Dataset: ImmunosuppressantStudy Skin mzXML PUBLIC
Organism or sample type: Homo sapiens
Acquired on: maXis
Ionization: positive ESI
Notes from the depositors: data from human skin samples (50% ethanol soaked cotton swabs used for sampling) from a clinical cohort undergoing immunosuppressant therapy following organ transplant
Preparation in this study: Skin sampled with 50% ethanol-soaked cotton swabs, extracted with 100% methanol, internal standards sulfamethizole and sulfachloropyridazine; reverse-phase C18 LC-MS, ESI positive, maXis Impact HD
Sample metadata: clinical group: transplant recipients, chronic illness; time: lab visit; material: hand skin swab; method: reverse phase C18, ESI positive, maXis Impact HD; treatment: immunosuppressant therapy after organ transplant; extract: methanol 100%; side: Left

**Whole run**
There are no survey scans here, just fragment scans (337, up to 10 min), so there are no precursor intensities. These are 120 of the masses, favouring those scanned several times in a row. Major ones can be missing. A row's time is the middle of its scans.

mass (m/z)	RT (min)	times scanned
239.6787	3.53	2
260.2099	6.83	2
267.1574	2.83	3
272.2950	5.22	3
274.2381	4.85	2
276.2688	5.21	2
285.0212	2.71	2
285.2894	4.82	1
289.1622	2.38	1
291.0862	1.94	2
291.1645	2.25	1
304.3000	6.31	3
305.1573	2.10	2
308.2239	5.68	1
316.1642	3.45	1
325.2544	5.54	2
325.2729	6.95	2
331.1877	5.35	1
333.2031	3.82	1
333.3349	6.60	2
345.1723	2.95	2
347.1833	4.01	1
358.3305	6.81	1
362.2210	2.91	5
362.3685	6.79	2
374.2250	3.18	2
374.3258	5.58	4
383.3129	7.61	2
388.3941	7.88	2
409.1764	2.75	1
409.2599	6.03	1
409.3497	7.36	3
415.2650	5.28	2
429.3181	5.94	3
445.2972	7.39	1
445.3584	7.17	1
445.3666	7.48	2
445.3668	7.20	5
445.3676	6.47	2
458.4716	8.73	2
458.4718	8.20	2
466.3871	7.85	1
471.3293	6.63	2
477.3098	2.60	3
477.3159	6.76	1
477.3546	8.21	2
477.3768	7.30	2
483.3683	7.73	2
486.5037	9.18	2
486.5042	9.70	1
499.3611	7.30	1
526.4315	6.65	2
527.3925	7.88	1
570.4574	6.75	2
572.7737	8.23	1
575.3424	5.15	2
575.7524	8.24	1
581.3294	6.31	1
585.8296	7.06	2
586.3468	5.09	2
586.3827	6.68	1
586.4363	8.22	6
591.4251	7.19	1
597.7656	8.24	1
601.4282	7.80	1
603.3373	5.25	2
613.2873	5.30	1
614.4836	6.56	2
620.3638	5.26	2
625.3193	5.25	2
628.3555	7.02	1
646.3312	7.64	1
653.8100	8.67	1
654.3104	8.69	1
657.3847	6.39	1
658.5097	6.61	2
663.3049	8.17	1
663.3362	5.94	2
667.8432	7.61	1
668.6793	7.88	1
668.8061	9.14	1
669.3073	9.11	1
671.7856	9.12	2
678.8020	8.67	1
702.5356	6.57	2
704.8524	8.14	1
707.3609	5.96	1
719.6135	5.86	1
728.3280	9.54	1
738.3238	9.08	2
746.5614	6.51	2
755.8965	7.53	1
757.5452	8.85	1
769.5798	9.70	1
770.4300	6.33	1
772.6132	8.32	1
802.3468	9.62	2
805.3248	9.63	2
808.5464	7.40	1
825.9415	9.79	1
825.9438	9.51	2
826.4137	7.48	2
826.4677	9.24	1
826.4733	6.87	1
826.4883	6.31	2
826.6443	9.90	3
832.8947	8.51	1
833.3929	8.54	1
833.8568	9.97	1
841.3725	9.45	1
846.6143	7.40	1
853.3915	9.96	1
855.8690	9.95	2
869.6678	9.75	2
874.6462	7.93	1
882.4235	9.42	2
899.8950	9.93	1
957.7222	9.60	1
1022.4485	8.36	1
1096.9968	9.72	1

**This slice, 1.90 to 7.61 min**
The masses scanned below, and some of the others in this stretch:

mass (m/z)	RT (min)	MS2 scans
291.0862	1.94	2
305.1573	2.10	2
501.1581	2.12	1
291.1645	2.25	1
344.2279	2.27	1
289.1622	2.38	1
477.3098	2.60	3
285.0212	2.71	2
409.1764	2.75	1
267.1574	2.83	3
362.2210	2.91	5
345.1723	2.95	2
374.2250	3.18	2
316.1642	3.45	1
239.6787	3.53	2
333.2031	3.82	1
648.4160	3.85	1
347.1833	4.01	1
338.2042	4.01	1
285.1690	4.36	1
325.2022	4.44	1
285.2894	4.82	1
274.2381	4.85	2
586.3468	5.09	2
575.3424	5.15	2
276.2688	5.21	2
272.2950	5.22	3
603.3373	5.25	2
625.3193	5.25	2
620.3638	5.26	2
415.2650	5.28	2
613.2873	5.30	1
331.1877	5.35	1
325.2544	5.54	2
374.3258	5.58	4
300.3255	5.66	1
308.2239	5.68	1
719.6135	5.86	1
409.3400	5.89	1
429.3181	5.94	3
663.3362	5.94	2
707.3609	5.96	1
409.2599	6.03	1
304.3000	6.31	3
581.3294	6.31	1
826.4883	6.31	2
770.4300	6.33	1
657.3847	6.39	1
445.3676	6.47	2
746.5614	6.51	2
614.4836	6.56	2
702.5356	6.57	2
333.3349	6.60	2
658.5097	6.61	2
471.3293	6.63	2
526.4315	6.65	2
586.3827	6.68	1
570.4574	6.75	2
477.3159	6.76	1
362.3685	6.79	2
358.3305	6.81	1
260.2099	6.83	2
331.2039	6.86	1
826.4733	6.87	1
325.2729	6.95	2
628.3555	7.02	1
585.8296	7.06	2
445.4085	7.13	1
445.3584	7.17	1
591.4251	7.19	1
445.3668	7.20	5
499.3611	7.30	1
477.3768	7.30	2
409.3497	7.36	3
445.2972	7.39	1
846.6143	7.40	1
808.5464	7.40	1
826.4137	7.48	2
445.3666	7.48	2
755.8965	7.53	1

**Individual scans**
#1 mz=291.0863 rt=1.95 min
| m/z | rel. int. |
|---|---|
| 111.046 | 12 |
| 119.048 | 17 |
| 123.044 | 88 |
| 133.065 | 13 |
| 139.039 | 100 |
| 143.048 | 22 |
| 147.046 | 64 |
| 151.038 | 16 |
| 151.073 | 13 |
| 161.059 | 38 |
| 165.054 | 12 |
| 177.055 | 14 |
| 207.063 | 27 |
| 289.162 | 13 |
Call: Assigned ions: 139.039 C7H7O3+, 123.044 C7H7O2+. Tentatively epicatechin, Oc1cc(O)c2c(c1)OC(c1ccc(O)c(O)c1)C(O)C2 or a related isomer (C15H14O6, [M+H]+). Estimated probability 0.69.
Chance of each structure for C15H14O6 [M+H]+:
  0.35 epicatechin, Oc1cc(O)c2c(c1)OC(c1ccc(O)c(O)c1)C(O)C2
  0.21 3`,4,4`,5,7-Pentahydroxyflavan, Oc1cc(O)c2c(c1)OC(c1ccc(O)c(O)c1)CC2O
  0.44 not listed

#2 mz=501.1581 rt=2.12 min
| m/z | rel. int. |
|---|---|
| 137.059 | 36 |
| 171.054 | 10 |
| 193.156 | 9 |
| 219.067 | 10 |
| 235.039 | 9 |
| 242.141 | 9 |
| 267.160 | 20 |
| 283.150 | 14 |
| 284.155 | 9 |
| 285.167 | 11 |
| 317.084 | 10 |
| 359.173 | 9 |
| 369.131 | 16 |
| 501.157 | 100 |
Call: Best ion formula, uncertain: C20H30NaO13+. A better scan would help confirm this. Estimated probability 0.76.

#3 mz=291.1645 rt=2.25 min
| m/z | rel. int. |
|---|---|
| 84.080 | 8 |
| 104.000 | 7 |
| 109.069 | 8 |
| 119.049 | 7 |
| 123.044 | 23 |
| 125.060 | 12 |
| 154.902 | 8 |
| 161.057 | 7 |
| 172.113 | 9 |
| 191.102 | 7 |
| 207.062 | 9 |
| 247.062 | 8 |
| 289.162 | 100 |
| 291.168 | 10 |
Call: By mass alone: 172.113 C12H14N+, 84.080 C5H10N+. Formula: undetermined. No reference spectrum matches.

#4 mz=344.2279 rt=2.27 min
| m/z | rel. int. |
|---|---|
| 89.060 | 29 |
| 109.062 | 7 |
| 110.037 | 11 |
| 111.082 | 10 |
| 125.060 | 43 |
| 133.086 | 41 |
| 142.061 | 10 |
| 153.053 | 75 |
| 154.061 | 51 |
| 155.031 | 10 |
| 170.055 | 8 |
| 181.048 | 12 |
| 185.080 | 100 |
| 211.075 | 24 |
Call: [M+NH4]+ of C14H30O8; best candidate, uncertain: heptaethylene glycol, OCCOCCOCCOCCOCCOCCOCCO. This spectrum alone may not be enough to confirm it. Estimated probability 0.59.
Chance of each structure for C14H30O8 [M+NH4]+:
  0.59 heptaethylene glycol, OCCOCCOCCOCCOCCOCCOCCO
  0.41 not listed

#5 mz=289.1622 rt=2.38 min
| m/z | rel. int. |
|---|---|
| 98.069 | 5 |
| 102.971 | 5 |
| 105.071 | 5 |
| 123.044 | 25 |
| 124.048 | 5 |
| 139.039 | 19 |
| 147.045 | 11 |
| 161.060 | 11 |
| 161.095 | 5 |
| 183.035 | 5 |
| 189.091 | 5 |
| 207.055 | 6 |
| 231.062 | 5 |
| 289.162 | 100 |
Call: Formula: undetermined. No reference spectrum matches.

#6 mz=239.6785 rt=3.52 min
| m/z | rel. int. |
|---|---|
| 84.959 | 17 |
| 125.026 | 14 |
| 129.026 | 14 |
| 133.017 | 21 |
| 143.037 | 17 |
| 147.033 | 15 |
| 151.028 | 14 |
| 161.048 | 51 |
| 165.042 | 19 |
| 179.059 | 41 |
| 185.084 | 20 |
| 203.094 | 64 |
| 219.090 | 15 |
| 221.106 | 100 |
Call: Formula: undetermined. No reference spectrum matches.

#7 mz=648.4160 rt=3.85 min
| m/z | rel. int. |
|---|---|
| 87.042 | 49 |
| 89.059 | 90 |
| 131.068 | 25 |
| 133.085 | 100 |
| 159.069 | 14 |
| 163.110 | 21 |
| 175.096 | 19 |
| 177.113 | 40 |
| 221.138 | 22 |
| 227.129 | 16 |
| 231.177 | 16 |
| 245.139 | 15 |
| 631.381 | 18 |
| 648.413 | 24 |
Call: Fragments: 221.138 C10H21O5+, 89.059 C4H9O2+. Best ion formula, uncertain: C29H62NO14+. Estimated probability 0.58.

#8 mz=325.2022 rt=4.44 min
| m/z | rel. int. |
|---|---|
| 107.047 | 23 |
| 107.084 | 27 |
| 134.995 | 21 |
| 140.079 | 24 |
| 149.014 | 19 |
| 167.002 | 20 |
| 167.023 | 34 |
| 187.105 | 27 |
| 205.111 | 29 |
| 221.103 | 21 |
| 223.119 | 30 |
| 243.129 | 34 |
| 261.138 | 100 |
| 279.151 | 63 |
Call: Formula: undetermined. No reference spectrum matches.

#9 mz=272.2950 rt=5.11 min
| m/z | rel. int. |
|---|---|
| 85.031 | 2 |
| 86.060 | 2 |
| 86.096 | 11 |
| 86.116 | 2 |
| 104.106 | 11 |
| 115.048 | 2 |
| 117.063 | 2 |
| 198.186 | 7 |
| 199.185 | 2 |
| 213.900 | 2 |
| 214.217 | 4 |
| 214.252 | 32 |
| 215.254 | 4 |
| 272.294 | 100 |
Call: Best ion formula, uncertain: C17H38NO+. Estimated probability 0.90.

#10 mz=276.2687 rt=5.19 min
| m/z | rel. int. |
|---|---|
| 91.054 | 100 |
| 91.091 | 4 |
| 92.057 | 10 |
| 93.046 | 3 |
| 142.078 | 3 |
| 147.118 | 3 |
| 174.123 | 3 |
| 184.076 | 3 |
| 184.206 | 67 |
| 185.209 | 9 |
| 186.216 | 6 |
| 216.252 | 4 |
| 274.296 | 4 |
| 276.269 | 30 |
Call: By mass alone: 91.054 C7H7+. Commonly read as 91.054 (benzyl or tropylium), though other structures fit. Ranked ion formulas (unconfirmed): C19H34N+, score 0.33. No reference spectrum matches.

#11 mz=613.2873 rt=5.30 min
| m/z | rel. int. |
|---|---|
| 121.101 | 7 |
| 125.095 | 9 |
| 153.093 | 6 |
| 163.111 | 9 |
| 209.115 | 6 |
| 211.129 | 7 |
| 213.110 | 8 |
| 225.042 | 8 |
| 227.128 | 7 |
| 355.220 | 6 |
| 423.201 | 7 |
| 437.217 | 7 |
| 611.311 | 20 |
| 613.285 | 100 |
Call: By mass alone: 121.101 C9H13+. Formula: undetermined. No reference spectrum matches.

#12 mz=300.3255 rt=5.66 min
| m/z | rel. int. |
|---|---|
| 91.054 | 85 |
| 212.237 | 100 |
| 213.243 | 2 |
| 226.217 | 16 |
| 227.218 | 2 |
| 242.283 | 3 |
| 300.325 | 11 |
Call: Likely formula C19H42NO ([M]+, ion C19H42NO+).

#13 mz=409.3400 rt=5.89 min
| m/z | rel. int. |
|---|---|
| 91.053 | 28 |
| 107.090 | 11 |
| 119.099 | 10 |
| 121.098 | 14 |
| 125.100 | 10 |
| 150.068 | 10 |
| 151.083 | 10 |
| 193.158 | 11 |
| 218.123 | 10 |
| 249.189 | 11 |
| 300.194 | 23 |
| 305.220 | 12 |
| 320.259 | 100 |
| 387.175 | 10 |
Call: Formula: undetermined. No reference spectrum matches.

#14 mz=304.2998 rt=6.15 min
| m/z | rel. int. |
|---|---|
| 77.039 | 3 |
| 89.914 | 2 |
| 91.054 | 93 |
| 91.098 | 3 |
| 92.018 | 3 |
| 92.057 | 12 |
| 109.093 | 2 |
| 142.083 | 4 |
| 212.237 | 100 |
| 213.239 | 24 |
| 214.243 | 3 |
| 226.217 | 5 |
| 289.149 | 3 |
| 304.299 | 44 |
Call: Tentatively Benzododecinium, CCCCCCCCCCCC[N+](C)(C)Cc1ccccc1 or a related isomer (C21H38N, [M]+). This spectrum alone may not be enough to confirm it. Estimated probability 0.67.

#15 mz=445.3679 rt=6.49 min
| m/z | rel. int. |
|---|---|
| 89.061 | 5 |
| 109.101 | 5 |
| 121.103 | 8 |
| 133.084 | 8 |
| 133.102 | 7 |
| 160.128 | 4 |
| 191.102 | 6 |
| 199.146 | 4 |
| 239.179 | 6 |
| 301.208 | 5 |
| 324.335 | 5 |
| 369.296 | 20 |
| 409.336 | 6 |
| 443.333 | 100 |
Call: Fragment formulas: 239.179 C18H23+, 109.101 C8H13+. Best ion formula, uncertain: C29H49O3+. Some main peaks are unassigned, so the spectrum may be mixed.

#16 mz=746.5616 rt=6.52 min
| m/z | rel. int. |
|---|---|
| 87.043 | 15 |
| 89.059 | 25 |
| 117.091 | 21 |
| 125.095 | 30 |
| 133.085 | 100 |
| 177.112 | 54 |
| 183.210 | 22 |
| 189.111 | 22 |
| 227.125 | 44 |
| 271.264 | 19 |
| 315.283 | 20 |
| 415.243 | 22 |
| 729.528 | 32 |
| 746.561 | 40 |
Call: Assigned ions: 189.111 C9H17O4+, 183.210 C13H27+, 125.095 C8H13O+, 89.059 C4H9O2+. Best ion formula, uncertain: C37H80NO13+. Estimated probability 0.75.

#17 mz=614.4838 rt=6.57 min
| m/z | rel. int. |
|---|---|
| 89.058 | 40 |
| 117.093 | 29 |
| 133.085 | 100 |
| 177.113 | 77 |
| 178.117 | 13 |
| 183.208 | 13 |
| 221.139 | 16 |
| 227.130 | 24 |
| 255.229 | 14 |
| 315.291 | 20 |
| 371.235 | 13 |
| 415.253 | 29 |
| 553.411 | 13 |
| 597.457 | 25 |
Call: Precursor loses NH3 to 597.457. Assigned ions: 597.457 C31H65O10+, 415.253 C18H39O10+. Best ion formula, uncertain: C31H68NO10+.

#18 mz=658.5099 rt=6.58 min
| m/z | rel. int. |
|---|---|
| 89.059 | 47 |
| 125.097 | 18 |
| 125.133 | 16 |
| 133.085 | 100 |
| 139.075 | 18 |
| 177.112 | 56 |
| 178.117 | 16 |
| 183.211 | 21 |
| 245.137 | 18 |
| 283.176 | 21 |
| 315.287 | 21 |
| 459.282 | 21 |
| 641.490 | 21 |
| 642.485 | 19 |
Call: Assigned ions: 283.176 C12H27O7+, 89.059 C4H9O2+. Likely formula C33H68O11 ([M+NH4]+, ion C33H72NO11+). Estimated probability 0.75.
Chance of each structure for C33H68O11 [M+NH4]+:
  0.21 C13-Alcohol-10-ethoxylate, CCCCCCCCCCCCCOCCOCCOCCOCCOCCOCCOCCOCCOCCOCCO
  0.79 not listed

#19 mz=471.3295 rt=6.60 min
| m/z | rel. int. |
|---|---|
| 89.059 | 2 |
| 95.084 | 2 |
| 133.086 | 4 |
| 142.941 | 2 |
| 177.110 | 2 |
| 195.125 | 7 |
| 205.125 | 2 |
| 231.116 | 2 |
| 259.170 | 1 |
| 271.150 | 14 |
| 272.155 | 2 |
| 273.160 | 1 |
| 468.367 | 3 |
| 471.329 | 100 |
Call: By mass alone: 89.059 C4H9O2+. Formula: undetermined. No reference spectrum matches.

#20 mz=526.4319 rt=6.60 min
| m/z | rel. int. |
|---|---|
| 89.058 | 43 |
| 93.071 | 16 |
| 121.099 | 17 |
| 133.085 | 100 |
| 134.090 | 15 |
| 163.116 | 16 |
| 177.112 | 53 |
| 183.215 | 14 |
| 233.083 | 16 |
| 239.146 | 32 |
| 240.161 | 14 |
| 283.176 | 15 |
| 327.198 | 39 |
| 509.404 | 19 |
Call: Precursor loses NH3 to 509.404. Best ion formula, uncertain: C27H60NO8+. A better scan would help confirm this.

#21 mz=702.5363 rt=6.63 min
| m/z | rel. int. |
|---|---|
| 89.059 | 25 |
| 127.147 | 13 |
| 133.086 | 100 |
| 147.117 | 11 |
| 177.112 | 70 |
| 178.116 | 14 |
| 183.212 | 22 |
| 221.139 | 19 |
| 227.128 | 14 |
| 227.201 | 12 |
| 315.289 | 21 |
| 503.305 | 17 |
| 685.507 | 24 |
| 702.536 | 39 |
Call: Tentatively CCCCCCCCCCCCCOCCOCCOCCOCCOCCOCCOCCOCCOCCOCCOCCO or a related isomer (C35H72O12, [M+NH4]+). Estimated probability 0.51.
Chance of each structure for C35H72O12 [M+NH4]+:
  0.41 CCCCCCCCCCCCCOCCOCCOCCOCCOCCOCCOCCOCCOCCOCCOCCO
  0.07 CC(C)CCCCCCCCCCOCCOCCOCCOCCOCCOCCOCCOCCOCCOCCOCCO
  0.52 not listed

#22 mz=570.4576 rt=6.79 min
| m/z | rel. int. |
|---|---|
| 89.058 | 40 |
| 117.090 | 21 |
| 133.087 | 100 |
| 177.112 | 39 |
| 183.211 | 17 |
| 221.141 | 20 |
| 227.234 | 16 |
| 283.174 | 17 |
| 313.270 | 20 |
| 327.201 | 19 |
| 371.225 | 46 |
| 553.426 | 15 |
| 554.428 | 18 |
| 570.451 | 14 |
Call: Best ion formula, uncertain: C29H64NO9+. Estimated probability 0.64.
Chance of each structure for C29H60O9 [M+NH4]+:
  0.15 CCCCCCCCCCCCCOCCOCCOCCOCCOCCOCCOCCOCCO
  0.03 CC(C)CCCCCCCCCCOCCOCCOCCOCCOCCOCCOCCOCCO
  0.82 not listed

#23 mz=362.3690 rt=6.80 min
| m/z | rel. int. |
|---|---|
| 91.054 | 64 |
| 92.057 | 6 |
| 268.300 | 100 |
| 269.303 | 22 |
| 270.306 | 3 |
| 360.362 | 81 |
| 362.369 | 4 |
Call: Best ion formula, uncertain: C25H46N+. What was isolated is the M+2 isotope of that ion. Estimated probability 0.68.

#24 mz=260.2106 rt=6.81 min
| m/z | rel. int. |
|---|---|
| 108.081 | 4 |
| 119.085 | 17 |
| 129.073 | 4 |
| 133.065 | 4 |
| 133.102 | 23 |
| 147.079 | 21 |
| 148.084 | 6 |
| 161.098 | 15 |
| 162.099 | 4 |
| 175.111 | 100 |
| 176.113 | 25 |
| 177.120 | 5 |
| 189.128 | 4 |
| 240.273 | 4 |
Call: By mass alone: 119.085 C9H11+. Ranked ion formulas (unconfirmed): C16H26N3+, score 0.08. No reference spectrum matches.

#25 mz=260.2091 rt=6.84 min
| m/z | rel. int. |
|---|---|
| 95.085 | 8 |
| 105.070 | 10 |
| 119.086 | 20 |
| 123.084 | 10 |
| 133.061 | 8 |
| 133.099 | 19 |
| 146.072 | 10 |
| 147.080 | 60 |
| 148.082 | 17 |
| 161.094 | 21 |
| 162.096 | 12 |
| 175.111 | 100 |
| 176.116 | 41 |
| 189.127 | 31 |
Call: By mass alone: 95.085 C7H11+. Formula: undetermined. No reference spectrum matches.

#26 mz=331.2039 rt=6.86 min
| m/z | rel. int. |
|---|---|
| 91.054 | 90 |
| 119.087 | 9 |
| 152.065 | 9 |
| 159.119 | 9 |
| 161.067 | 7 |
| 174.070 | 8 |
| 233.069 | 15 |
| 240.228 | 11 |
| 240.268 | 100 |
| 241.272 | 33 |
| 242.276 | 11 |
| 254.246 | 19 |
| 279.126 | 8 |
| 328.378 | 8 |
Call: By mass alone: 119.087 C9H11+, 91.054 C7H7+. Commonly read as 91.054 (benzyl or tropylium), though other structures fit. Formula: undetermined. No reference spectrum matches.

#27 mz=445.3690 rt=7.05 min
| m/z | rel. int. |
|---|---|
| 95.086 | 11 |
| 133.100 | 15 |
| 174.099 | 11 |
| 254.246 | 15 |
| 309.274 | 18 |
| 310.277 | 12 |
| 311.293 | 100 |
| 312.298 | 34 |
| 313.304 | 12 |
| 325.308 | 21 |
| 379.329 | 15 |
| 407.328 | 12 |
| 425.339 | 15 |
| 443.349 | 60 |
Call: Best ion formula, uncertain: C29H49O3+. A better scan would help confirm this.

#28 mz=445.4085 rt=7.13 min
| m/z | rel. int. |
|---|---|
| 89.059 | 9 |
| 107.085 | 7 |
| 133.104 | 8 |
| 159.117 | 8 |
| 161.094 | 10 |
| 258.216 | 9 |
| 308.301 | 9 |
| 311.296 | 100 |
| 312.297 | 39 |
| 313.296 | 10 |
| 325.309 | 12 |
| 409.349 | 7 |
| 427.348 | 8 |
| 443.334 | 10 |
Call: By mass alone: 159.117 C12H15+, 107.085 C8H11+. Formula: undetermined. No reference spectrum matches.

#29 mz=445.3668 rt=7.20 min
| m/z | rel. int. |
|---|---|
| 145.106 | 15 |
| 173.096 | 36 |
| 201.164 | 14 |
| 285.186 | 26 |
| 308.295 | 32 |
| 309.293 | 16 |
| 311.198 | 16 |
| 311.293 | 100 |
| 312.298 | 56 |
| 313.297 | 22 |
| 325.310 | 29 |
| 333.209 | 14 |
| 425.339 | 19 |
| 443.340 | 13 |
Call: Assigned product ions: 311.293 C20H39O2+, 173.096 C12H13O+. Best ion formula, uncertain: C29H49O3+.

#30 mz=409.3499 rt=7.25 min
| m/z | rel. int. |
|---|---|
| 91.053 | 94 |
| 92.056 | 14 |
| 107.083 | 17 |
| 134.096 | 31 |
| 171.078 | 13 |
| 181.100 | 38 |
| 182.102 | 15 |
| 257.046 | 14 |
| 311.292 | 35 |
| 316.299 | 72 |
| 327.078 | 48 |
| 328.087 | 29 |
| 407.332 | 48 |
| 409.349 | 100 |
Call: By mass alone: 91.053 C7H7+. Commonly read as 91.053 (benzyl or tropylium), though other structures fit. Formula: undetermined. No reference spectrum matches.

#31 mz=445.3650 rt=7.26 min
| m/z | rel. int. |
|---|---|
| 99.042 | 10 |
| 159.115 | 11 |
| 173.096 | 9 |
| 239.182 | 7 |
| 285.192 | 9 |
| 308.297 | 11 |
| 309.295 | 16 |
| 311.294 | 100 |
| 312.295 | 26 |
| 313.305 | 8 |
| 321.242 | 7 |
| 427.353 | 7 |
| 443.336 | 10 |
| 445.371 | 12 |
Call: Best ion formula, uncertain: C29H49O3+. A better scan would help confirm this. Estimated probability 0.75.

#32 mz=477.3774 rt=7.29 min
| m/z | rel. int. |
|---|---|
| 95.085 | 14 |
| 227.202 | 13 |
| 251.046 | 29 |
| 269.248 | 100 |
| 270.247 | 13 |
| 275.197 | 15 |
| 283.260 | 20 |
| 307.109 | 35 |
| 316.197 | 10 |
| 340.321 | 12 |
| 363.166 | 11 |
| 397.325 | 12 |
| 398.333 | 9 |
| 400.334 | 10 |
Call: By mass alone: 95.085 C7H11+. Formula: undetermined. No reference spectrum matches.

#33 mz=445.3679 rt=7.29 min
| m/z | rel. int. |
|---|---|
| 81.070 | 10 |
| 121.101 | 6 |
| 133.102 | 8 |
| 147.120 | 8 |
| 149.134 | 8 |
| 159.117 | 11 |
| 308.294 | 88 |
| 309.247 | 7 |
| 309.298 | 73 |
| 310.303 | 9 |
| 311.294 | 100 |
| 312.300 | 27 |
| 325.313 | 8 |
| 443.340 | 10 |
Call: Assigned ions: 311.294 C20H39O2+, 159.117 C12H15+, 81.070 C6H9+. Best ion formula, uncertain: C29H49O3+. Some main peaks are unassigned, so the spectrum may be mixed.

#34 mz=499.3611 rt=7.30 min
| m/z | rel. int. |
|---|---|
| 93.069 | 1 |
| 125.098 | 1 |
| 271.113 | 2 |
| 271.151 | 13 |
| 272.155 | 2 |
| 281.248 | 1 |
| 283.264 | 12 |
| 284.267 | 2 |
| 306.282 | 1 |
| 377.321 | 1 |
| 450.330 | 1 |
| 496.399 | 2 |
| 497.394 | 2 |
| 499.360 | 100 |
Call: By mass alone: 93.069 C7H9+. Formula: undetermined. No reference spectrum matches.

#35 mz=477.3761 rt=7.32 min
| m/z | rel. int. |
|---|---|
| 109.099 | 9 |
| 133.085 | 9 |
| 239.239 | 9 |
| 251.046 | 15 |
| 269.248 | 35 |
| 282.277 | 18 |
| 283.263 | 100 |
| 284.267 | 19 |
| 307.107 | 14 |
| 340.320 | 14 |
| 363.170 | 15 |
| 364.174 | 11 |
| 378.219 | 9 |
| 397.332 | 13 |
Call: Formula: undetermined. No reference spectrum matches.

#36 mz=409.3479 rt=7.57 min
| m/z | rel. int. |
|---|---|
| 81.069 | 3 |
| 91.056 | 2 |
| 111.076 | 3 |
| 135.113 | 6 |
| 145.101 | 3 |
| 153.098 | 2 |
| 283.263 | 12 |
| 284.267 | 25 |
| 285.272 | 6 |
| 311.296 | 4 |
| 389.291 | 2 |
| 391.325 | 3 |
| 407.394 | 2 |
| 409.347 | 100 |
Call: By mass alone: 145.101 C11H13+, 81.069 C6H9+. Formula: undetermined. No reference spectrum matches.

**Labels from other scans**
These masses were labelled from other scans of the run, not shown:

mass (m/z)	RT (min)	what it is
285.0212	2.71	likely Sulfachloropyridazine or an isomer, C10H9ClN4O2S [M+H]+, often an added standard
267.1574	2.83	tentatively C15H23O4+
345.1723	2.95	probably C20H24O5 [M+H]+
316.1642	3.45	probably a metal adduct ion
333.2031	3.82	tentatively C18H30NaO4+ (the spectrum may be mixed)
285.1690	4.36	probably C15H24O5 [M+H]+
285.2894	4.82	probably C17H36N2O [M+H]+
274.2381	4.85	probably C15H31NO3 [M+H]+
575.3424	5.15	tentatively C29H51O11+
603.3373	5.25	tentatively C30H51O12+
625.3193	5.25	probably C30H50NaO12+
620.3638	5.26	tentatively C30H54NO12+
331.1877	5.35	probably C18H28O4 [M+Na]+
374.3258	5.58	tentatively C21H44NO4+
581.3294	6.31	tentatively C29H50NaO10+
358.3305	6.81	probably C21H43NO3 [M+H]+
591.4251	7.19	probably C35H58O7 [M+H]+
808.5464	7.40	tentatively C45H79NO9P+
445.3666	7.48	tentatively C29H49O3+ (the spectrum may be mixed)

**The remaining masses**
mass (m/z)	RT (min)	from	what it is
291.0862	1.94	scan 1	tentatively epicatechin or an isomer, C15H14O6 [M+H]+
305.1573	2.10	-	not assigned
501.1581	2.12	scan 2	tentatively C20H30NaO13+
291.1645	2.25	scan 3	not assigned
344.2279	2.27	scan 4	tentatively heptaethylene glycol, C14H30O8 [M+NH4]+, usually a lab contaminant
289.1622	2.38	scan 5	not assigned
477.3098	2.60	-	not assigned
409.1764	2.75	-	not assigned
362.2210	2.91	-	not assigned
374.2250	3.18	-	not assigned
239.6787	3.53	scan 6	not assigned
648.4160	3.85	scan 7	tentatively C29H62NO14+
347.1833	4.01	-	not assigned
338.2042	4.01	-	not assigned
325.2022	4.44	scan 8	not assigned
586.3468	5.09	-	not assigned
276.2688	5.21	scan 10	not assigned
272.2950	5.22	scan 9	tentatively C17H38NO+
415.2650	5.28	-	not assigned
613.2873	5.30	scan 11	not assigned
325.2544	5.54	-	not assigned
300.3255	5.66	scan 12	probably C19H42NO [M]+
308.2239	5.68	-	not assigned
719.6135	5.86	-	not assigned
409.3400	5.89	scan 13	not assigned
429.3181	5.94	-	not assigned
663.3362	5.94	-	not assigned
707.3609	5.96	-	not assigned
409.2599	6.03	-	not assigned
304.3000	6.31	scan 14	tentatively Benzododecinium or an isomer, C21H38N [M]+, usually a lab contaminant
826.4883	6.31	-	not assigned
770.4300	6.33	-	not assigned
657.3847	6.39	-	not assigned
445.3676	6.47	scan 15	tentatively C29H49O3+ (the spectrum may be mixed)
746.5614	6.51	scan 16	tentatively C37H80NO13+, in a PEG-type series, so probably a contaminant
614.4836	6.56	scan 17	tentatively C31H68NO10+, in a PEG-type series, so probably a contaminant
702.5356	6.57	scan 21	tentatively CCCCCCCCCCCCCOCCOCCOCCOCCOCCOCCOCCOCCOCCOCCOCCO or an isomer, C35H72O12 [M+NH4]+, usually a lab contaminant
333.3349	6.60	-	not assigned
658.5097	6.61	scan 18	probably C33H68O11 [M+NH4]+, in a PEG-type series, so probably a contaminant
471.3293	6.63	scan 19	not assigned
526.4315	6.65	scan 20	tentatively C27H60NO8+, in a PEG-type series, so probably a contaminant
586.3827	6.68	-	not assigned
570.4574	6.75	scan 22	tentatively C29H64NO9+, in a PEG-type series, so probably a contaminant
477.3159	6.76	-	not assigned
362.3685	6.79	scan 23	perhaps an isotope peak of C25H46N+
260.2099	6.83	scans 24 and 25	not assigned
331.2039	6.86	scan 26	not assigned
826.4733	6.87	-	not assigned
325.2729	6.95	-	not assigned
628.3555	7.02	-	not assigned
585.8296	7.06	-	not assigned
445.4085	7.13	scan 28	not assigned
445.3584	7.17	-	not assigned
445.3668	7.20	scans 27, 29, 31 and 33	tentatively C29H49O3+
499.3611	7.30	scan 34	not assigned
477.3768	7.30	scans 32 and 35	not assigned
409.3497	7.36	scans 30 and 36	not assigned
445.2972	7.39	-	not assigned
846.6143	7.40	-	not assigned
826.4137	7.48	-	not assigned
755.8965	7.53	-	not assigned